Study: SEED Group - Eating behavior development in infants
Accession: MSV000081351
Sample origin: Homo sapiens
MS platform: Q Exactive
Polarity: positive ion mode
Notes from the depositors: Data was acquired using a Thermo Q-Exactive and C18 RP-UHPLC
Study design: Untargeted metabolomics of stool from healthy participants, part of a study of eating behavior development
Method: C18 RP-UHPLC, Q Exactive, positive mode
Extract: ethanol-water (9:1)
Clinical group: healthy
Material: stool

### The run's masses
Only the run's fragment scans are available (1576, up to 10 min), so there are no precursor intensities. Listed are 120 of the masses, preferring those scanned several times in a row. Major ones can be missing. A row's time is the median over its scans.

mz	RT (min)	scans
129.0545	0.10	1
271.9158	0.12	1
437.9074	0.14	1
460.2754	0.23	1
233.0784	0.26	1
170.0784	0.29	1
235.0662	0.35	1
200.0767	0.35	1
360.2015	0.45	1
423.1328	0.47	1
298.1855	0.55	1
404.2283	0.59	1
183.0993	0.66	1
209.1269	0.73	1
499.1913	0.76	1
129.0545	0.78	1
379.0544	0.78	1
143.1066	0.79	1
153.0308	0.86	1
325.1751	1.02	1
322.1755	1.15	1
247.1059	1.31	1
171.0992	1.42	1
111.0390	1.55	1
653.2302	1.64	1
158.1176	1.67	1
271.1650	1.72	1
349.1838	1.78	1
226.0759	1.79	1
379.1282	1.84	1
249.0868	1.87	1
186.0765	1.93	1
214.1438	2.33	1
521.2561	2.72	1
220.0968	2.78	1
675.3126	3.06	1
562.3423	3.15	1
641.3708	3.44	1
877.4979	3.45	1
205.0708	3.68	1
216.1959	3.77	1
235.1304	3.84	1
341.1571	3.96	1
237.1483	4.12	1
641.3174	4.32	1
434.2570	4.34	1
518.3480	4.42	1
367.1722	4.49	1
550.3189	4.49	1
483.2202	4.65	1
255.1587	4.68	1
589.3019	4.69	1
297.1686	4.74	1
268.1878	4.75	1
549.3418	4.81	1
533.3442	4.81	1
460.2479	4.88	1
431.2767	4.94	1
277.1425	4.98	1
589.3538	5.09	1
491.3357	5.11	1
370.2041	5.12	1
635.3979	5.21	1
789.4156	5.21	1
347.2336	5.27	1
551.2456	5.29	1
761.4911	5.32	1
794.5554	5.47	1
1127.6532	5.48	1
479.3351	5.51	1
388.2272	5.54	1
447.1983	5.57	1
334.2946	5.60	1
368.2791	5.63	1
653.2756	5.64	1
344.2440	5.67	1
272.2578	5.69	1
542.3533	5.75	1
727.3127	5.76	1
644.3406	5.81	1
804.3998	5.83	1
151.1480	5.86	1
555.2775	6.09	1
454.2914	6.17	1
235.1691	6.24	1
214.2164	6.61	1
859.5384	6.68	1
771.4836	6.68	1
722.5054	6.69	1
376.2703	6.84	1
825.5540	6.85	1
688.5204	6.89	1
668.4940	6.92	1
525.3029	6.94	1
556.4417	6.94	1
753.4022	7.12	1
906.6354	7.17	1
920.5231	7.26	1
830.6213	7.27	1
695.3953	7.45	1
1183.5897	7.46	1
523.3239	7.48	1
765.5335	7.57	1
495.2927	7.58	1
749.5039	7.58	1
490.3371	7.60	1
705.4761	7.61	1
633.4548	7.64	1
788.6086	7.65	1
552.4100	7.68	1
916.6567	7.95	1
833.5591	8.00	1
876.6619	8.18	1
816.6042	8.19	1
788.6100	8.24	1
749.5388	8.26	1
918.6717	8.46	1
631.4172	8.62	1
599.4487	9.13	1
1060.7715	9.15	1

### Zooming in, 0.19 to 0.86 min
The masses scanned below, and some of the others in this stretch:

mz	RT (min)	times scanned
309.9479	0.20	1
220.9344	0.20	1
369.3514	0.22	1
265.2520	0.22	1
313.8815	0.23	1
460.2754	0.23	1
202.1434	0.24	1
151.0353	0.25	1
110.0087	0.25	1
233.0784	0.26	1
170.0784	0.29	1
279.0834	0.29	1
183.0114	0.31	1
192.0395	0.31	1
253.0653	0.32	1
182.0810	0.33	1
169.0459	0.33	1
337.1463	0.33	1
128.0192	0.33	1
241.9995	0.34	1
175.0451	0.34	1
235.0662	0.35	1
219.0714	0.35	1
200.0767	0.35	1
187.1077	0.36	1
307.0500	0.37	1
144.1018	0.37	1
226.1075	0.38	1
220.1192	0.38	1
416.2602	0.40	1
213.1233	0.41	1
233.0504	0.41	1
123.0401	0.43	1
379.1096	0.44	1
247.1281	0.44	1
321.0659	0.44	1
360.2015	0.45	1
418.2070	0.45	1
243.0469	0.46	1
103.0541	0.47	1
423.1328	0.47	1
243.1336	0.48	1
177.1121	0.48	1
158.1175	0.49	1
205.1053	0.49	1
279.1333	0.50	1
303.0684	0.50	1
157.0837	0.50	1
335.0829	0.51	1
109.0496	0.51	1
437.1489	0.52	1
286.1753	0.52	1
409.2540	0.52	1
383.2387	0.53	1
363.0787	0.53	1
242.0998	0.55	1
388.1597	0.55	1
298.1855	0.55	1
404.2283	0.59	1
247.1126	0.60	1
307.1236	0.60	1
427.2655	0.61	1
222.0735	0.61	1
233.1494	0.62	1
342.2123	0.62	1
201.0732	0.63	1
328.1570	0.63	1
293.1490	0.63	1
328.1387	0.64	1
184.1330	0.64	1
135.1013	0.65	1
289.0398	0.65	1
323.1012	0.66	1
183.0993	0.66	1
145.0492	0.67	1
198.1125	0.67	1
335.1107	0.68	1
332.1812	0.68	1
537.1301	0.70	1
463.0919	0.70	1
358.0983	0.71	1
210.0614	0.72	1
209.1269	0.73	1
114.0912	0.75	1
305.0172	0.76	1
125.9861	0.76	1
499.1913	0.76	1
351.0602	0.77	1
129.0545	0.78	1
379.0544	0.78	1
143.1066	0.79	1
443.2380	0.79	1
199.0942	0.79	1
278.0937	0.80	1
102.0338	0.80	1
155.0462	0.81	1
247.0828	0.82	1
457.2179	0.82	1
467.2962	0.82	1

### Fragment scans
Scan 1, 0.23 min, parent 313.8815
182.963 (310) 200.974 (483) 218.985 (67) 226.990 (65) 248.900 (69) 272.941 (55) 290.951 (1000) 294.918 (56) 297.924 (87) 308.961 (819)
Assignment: Likely inorganic or metal-containing ion. Estimated probability 0.80.

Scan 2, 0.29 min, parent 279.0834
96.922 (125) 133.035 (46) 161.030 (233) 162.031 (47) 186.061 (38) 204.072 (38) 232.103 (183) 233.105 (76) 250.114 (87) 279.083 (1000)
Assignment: No formula scored well. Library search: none.

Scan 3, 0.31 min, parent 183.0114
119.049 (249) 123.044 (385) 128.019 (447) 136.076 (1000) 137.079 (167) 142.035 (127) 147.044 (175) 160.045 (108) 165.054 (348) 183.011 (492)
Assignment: No formula scored well. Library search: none.

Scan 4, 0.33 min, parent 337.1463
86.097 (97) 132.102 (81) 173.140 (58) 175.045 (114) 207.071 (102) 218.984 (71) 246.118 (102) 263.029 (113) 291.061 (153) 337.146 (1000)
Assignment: By mass alone: 132.102 C6H14NO2+, 86.097 C5H12N+. Often a marker: 86.097 (leucine or isoleucine immonium); isomers are possible. No formula scored well. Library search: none.

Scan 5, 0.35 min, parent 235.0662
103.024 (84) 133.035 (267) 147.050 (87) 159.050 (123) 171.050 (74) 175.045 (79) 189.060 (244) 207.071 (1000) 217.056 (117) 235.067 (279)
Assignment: Neutral losses: H2O to 217.056, CO to 207.071, CH2O2 to 189.060. No formula scored well. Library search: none.

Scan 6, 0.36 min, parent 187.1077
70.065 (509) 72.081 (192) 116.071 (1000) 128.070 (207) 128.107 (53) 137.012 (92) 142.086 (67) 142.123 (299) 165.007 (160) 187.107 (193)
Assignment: Likely formula C8H14N2O3 ([M+H]+, ion C8H15N2O3+). Estimated probability 0.94.
Possible structures for C8H14N2O3 [M+H]+ (probability):
  Alanyl-proline, CC(N)C(=O)N1CCCC1C(=O)O, p=0.47
  1-[2-(methylamino)acetyl]pyrrolidine-2-carboxylic acid, CNCC(=O)N1CCCC1C(=O)O, p=0.04
  not listed, p=0.49

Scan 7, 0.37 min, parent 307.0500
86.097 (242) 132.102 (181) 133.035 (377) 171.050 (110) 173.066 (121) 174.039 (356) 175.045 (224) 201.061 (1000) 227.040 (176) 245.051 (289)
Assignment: By mass alone: 86.097 C5H12N+. Often a marker: 86.097 (leucine or isoleucine immonium); isomers are possible. No formula scored well. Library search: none.

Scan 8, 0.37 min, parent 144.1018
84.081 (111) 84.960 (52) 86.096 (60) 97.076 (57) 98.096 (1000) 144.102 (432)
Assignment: Fragment formulas: 98.096 C6H12N+, 84.081 C5H10N+. Composition C7H14NO2+; not identified further. Estimated probability 1.00.

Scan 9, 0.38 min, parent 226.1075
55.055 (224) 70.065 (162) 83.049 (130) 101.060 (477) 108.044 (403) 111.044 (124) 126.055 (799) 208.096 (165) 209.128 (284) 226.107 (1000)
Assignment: Likely formula C11H15NO4 ([M+H]+, ion C11H16NO4+). Estimated probability 0.83.

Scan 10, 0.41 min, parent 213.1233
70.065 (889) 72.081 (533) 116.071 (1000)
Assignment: Assigned product ions: 116.071 C5H10NO2+, 70.065 C4H8N+. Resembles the [M+H]+ spectrum of Leucylproline (CC(C)CC(N)C(=O)N1CCCC1C(=O)O, m/z 229.1547); the precursor differs by -CH4. 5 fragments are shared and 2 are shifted. Likely C10H16N2O3, observed as [M+H]+. The formula is firmer than the structure.

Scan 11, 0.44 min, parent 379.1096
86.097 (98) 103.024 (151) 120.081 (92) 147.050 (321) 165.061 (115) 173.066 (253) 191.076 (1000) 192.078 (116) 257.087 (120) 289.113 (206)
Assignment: Level 4: C14H16FN8O2S+.

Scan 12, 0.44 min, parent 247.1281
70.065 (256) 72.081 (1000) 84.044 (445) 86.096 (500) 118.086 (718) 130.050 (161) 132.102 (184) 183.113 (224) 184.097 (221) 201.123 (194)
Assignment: Fragment formulas: 183.113 C9H15N2O2+, 118.086 C5H12NO2+, 86.096 C5H12N+, 84.044 C4H6NO+, 72.081 C4H10N+, 70.065 C4H8N+. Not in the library, but it fragments like Pyroglutamylvaline (CC(C)C(NC(=O)C1CCC(=O)N1)C(=O)O) offset by +18.0106 = +H2O. (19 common, 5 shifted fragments) That gives C10H19N2O5+. The link is tentative.

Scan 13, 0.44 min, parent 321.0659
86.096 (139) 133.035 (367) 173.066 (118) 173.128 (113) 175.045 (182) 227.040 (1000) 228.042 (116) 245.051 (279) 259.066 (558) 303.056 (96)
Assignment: By mass alone: 86.096 C5H12N+. No formula scored well. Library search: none.

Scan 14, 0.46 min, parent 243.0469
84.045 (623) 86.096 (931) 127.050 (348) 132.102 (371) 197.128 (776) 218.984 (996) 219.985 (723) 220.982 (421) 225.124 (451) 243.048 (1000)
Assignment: By mass alone: 127.050 C5H7N2O2+. No formula scored well. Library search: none.

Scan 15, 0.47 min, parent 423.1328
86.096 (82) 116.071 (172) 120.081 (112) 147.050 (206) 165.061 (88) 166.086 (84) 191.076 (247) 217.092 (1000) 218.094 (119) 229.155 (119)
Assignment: Tentative composition C18H23N4O6S+. This ion alone may not settle the call. Estimated probability 0.58.

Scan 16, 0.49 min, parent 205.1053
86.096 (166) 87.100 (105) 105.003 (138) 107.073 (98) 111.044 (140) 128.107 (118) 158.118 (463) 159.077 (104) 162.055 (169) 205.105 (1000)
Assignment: By mass alone: 159.077 C6H11N2O3+, 128.107 C7H14NO+, 86.096 C5H12N+. Often a marker: 86.096 (leucine or isoleucine immonium); isomers are possible. No formula scored well. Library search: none.

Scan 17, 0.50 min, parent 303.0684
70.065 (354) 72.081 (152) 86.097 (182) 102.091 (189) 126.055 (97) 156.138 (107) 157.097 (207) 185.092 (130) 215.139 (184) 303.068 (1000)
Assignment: By mass alone: 102.091 C5H12NO+, 86.097 C5H12N+, 72.081 C4H10N+, 70.065 C4H8N+. Often a marker: 86.097 (leucine or isoleucine immonium), 70.065 (proline immonium); isomers are possible. No formula scored well. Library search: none.

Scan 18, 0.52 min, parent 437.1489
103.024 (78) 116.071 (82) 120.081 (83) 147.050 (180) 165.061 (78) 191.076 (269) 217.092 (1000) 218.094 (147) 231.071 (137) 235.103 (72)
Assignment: By mass alone: 120.081 C8H10N+, 116.071 C5H10NO2+. Ranked ion formulas (unconfirmed): C19H25N4O6S+, score 0.19. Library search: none.

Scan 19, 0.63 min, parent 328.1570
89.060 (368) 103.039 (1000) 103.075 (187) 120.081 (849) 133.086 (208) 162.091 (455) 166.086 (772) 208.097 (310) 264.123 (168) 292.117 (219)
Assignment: Tentative composition C16H26NO4S+. Estimated probability 0.57.

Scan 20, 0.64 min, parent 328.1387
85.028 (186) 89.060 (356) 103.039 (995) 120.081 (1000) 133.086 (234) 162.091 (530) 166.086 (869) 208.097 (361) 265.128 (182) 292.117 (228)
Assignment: Assigned ions: 120.081 C8H10N+, 103.039 C4H7O3+. Likely formula C15H21NO7 ([M+H]+, ion C15H22NO7+). Estimated probability 0.99.
Possible structures for C15H21NO7 [M+H]+ (probability):
  O=C(O)C(Cc1ccccc1)NC1OC(CO)C(O)C(O)C1O (in silico), p=0.13
  O=CC(NC(Cc1ccccc1)C(=O)O)C(O)C(O)C(O)CO, p=0.08
  not listed, p=0.79

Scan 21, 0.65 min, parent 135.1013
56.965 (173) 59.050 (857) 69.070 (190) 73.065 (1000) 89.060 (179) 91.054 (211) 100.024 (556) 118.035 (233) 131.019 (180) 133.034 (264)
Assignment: Fragments: 73.065 C4H9O+, 69.070 C5H9+, 59.050 C3H7O+. Composition C6H15O3+; not identified further. Estimated probability 0.97.
Possible structures for C6H14O3 [M+H]+ (probability):
  1,2,6-Hexanetriol, OCCCCC(O)CO, p=0.25
  2-(2-Ethoxyethoxy)ethanol, CCOCCOCCO, p=0.13
  Diglyme, COCCOCCOC, p=0.12
  not listed, p=0.50

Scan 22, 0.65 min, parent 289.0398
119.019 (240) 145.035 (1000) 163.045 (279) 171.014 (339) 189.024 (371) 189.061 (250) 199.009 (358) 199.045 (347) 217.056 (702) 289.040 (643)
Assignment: No formula scored well. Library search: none.

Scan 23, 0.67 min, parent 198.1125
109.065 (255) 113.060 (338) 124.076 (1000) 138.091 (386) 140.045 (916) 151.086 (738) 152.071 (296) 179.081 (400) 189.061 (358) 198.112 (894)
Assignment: Neutral losses: C2H6O to 152.071, C2H4O2 to 138.091. Fragments: 152.071 C8H10NO2+, 138.091 C8H12NO+, 124.076 C7H10NO+, 113.060 C6H9O2+, 109.065 C7H9O+. Composition C10H16NO3+; not identified further.

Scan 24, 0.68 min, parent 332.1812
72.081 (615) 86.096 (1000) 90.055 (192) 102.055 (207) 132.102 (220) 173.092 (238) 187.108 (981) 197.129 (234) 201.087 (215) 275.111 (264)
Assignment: Likely formula C14H25N3O6 ([M+H]+, ion C14H26N3O6+). Estimated probability 0.96.

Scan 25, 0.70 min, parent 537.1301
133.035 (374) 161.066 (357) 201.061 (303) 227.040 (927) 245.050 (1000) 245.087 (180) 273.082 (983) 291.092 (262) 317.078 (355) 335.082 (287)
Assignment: No formula scored well. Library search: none.

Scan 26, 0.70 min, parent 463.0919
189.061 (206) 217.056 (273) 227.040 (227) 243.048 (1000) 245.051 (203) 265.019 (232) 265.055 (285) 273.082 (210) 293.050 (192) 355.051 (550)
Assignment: Ranked ion formulas (unconfirmed): C19H19N4O8S+, score 0.11. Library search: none.

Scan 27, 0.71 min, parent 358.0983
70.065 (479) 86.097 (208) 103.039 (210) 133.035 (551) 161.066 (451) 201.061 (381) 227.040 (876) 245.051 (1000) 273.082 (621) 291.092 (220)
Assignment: By mass alone: 103.039 C4H7O3+, 86.097 C5H12N+, 70.065 C4H8N+. Often a marker: 86.097 (leucine or isoleucine immonium), 70.065 (proline immonium); isomers are possible. No formula scored well. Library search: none.

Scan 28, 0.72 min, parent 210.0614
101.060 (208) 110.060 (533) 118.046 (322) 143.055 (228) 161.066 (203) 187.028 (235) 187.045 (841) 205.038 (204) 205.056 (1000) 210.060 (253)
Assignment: No formula scored well. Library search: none.

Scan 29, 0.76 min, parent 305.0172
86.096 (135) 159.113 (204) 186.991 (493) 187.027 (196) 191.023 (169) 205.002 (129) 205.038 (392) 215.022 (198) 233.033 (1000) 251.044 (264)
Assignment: Likely metal adduct ion. Estimated probability 0.59.

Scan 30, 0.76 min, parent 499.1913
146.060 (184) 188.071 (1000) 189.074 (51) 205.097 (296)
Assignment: Ranked ion formulas (unconfirmed): C22H31N2O11+, score 0.62. Assuming C22H31N2O11+: assigned product ions: 205.097 C11H13N2O2+, 188.071 C11H10NO2+, 146.060 C9H8NO+. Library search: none.

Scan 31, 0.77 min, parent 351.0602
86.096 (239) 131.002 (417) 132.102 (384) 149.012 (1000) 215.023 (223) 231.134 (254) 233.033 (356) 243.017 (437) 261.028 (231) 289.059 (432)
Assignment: Likely metal adduct ion. Estimated probability 0.55.

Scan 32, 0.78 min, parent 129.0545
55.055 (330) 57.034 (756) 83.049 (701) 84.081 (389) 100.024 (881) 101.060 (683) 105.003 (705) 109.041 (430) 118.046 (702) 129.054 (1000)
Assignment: Neutral losses: CO to 101.060, CH2O2 to 83.049, C2H2O3 to 55.055. By mass alone: 83.049 C5H7O+, 57.034 C3H5O+, 55.055 C4H7+. No formula scored well. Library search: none.

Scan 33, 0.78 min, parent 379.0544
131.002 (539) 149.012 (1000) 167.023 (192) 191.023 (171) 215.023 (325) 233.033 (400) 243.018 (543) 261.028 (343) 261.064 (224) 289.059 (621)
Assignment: Likely metal adduct ion. Estimated probability 0.81.

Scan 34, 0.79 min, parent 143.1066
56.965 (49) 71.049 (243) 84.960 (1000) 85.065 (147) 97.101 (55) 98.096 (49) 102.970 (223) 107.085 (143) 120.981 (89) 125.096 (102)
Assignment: Neutral losses: H2O to 125.096, 2 H2O to 107.085. Fragment formulas: 125.096 C8H13O+, 107.085 C8H11+, 97.101 C7H13+, 85.065 C5H9O+, 71.049 C4H7O+. Likely formula C8H14O2 ([M+H]+, ion C8H15O2+). Some main peaks are unassigned, so the spectrum may be mixed.

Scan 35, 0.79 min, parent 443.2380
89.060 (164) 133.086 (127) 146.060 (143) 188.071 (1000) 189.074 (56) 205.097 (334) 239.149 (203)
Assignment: Ranked ion formulas (unconfirmed): C21H35N2O8+, score 0.51. Assuming C21H35N2O8+: assigned ions: 239.149 C10H23O6+, 205.097 C11H13N2O2+, 188.071 C11H10NO2+, 146.060 C9H8NO+, 89.060 C4H9O2+. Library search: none.

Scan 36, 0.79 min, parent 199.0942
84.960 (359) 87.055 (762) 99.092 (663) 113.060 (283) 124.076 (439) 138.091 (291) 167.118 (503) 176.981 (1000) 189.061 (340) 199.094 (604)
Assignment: By mass alone: 124.076 C7H10NO+. No formula scored well. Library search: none.

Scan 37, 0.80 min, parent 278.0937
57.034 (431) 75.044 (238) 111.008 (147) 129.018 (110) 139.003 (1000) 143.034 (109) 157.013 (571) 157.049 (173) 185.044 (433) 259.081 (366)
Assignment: By mass alone: 75.044 C3H7O2+, 57.034 C3H5O+. No formula scored well. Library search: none.

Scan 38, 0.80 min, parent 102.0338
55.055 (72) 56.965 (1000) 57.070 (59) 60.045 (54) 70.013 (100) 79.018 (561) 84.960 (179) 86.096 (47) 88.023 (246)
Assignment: No formula scored well. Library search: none.

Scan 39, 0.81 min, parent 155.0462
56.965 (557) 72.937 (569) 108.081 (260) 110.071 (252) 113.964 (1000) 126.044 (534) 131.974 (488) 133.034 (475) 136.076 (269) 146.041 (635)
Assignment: No formula scored well. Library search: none.

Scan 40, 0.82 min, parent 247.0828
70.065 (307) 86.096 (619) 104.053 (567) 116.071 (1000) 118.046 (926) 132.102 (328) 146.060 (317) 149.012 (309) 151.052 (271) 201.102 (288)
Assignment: By mass alone: 132.102 C6H14NO2+, 116.071 C5H10NO2+, 86.096 C5H12N+, 70.065 C4H8N+. Often a marker: 86.096 (leucine or isoleucine immonium), 70.065 (proline immonium); isomers are possible. No formula scored well. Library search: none.

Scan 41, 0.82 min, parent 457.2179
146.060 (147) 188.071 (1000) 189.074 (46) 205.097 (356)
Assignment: Tentative composition C21H33N2O9+. A better scan would help confirm this. Estimated probability 0.70.

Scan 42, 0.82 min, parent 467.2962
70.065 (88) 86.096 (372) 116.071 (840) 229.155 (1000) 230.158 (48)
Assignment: By mass alone: 116.071 C5H10NO2+, 86.096 C5H12N+, 70.065 C4H8N+. Often a marker: 86.096 (leucine or isoleucine immonium); isomers are possible. Ranked ion formulas (unconfirmed): C21H43N2O9+, score 0.47. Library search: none.

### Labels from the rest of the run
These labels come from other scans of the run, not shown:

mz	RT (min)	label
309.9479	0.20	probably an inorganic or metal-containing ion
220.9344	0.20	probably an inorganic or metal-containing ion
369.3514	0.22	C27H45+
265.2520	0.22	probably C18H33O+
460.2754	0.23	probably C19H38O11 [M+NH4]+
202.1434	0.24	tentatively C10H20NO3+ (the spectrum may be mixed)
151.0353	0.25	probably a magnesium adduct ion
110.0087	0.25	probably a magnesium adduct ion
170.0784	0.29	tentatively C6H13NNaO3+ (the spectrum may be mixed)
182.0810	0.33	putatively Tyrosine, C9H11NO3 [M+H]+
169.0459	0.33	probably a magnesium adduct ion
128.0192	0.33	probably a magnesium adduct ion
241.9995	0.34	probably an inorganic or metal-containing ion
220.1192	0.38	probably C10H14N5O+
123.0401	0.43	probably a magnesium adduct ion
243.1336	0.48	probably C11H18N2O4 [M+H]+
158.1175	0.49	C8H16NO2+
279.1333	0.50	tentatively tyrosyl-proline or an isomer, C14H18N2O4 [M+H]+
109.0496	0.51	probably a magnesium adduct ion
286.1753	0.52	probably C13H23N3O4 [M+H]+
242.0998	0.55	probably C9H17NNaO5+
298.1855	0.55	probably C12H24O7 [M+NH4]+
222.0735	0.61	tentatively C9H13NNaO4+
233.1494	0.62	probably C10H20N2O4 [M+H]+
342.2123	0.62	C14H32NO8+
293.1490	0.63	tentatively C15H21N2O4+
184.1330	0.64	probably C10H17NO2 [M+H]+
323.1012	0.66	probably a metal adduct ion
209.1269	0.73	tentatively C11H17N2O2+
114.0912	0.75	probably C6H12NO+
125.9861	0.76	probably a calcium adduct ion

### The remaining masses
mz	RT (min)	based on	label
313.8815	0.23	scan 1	probably an inorganic or metal-containing ion
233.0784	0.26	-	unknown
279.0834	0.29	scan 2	unknown
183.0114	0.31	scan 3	unknown
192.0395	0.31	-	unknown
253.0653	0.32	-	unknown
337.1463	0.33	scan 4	unknown
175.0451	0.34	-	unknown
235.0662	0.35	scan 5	unknown
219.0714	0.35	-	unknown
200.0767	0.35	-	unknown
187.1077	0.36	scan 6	probably C8H14N2O3 [M+H]+
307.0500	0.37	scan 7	unknown
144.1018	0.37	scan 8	C7H14NO2+
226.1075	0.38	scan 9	probably C11H15NO4 [M+H]+
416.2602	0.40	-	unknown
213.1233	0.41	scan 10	probably C10H16N2O3 [M+H]+
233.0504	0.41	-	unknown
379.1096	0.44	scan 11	C14H16FN8O2S+
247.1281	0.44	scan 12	C10H19N2O5+
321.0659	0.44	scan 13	unknown
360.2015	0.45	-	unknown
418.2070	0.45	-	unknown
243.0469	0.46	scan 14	unknown
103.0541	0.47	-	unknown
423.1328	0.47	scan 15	tentatively C18H23N4O6S+
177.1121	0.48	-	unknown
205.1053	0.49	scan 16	unknown
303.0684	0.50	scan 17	unknown
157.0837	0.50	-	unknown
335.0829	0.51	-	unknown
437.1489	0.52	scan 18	unknown
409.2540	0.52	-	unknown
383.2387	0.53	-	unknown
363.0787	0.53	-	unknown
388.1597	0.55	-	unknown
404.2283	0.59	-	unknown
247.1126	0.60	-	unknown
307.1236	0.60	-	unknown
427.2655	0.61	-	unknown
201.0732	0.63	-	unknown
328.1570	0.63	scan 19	tentatively C16H26NO4S+
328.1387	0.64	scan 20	probably C15H21NO7 [M+H]+
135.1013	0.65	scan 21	C6H15O3+
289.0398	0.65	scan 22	unknown
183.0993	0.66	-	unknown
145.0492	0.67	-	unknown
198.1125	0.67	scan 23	probably C10H16NO3+
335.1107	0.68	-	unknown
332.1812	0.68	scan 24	probably C14H25N3O6 [M+H]+
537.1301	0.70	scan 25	unknown
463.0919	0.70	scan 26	unknown
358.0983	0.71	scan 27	unknown
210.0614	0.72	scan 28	unknown
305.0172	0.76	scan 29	probably a metal adduct ion
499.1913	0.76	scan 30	unknown
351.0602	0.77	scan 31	probably a metal adduct ion
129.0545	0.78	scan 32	unknown
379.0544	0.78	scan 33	probably a metal adduct ion
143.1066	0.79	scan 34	probably C8H14O2 [M+H]+ (the spectrum may be mixed)
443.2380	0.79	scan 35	unknown
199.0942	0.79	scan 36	unknown
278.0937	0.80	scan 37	unknown
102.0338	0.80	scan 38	unknown
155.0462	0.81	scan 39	unknown
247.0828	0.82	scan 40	unknown
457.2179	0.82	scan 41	tentatively C21H33N2O9+
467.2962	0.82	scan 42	unknown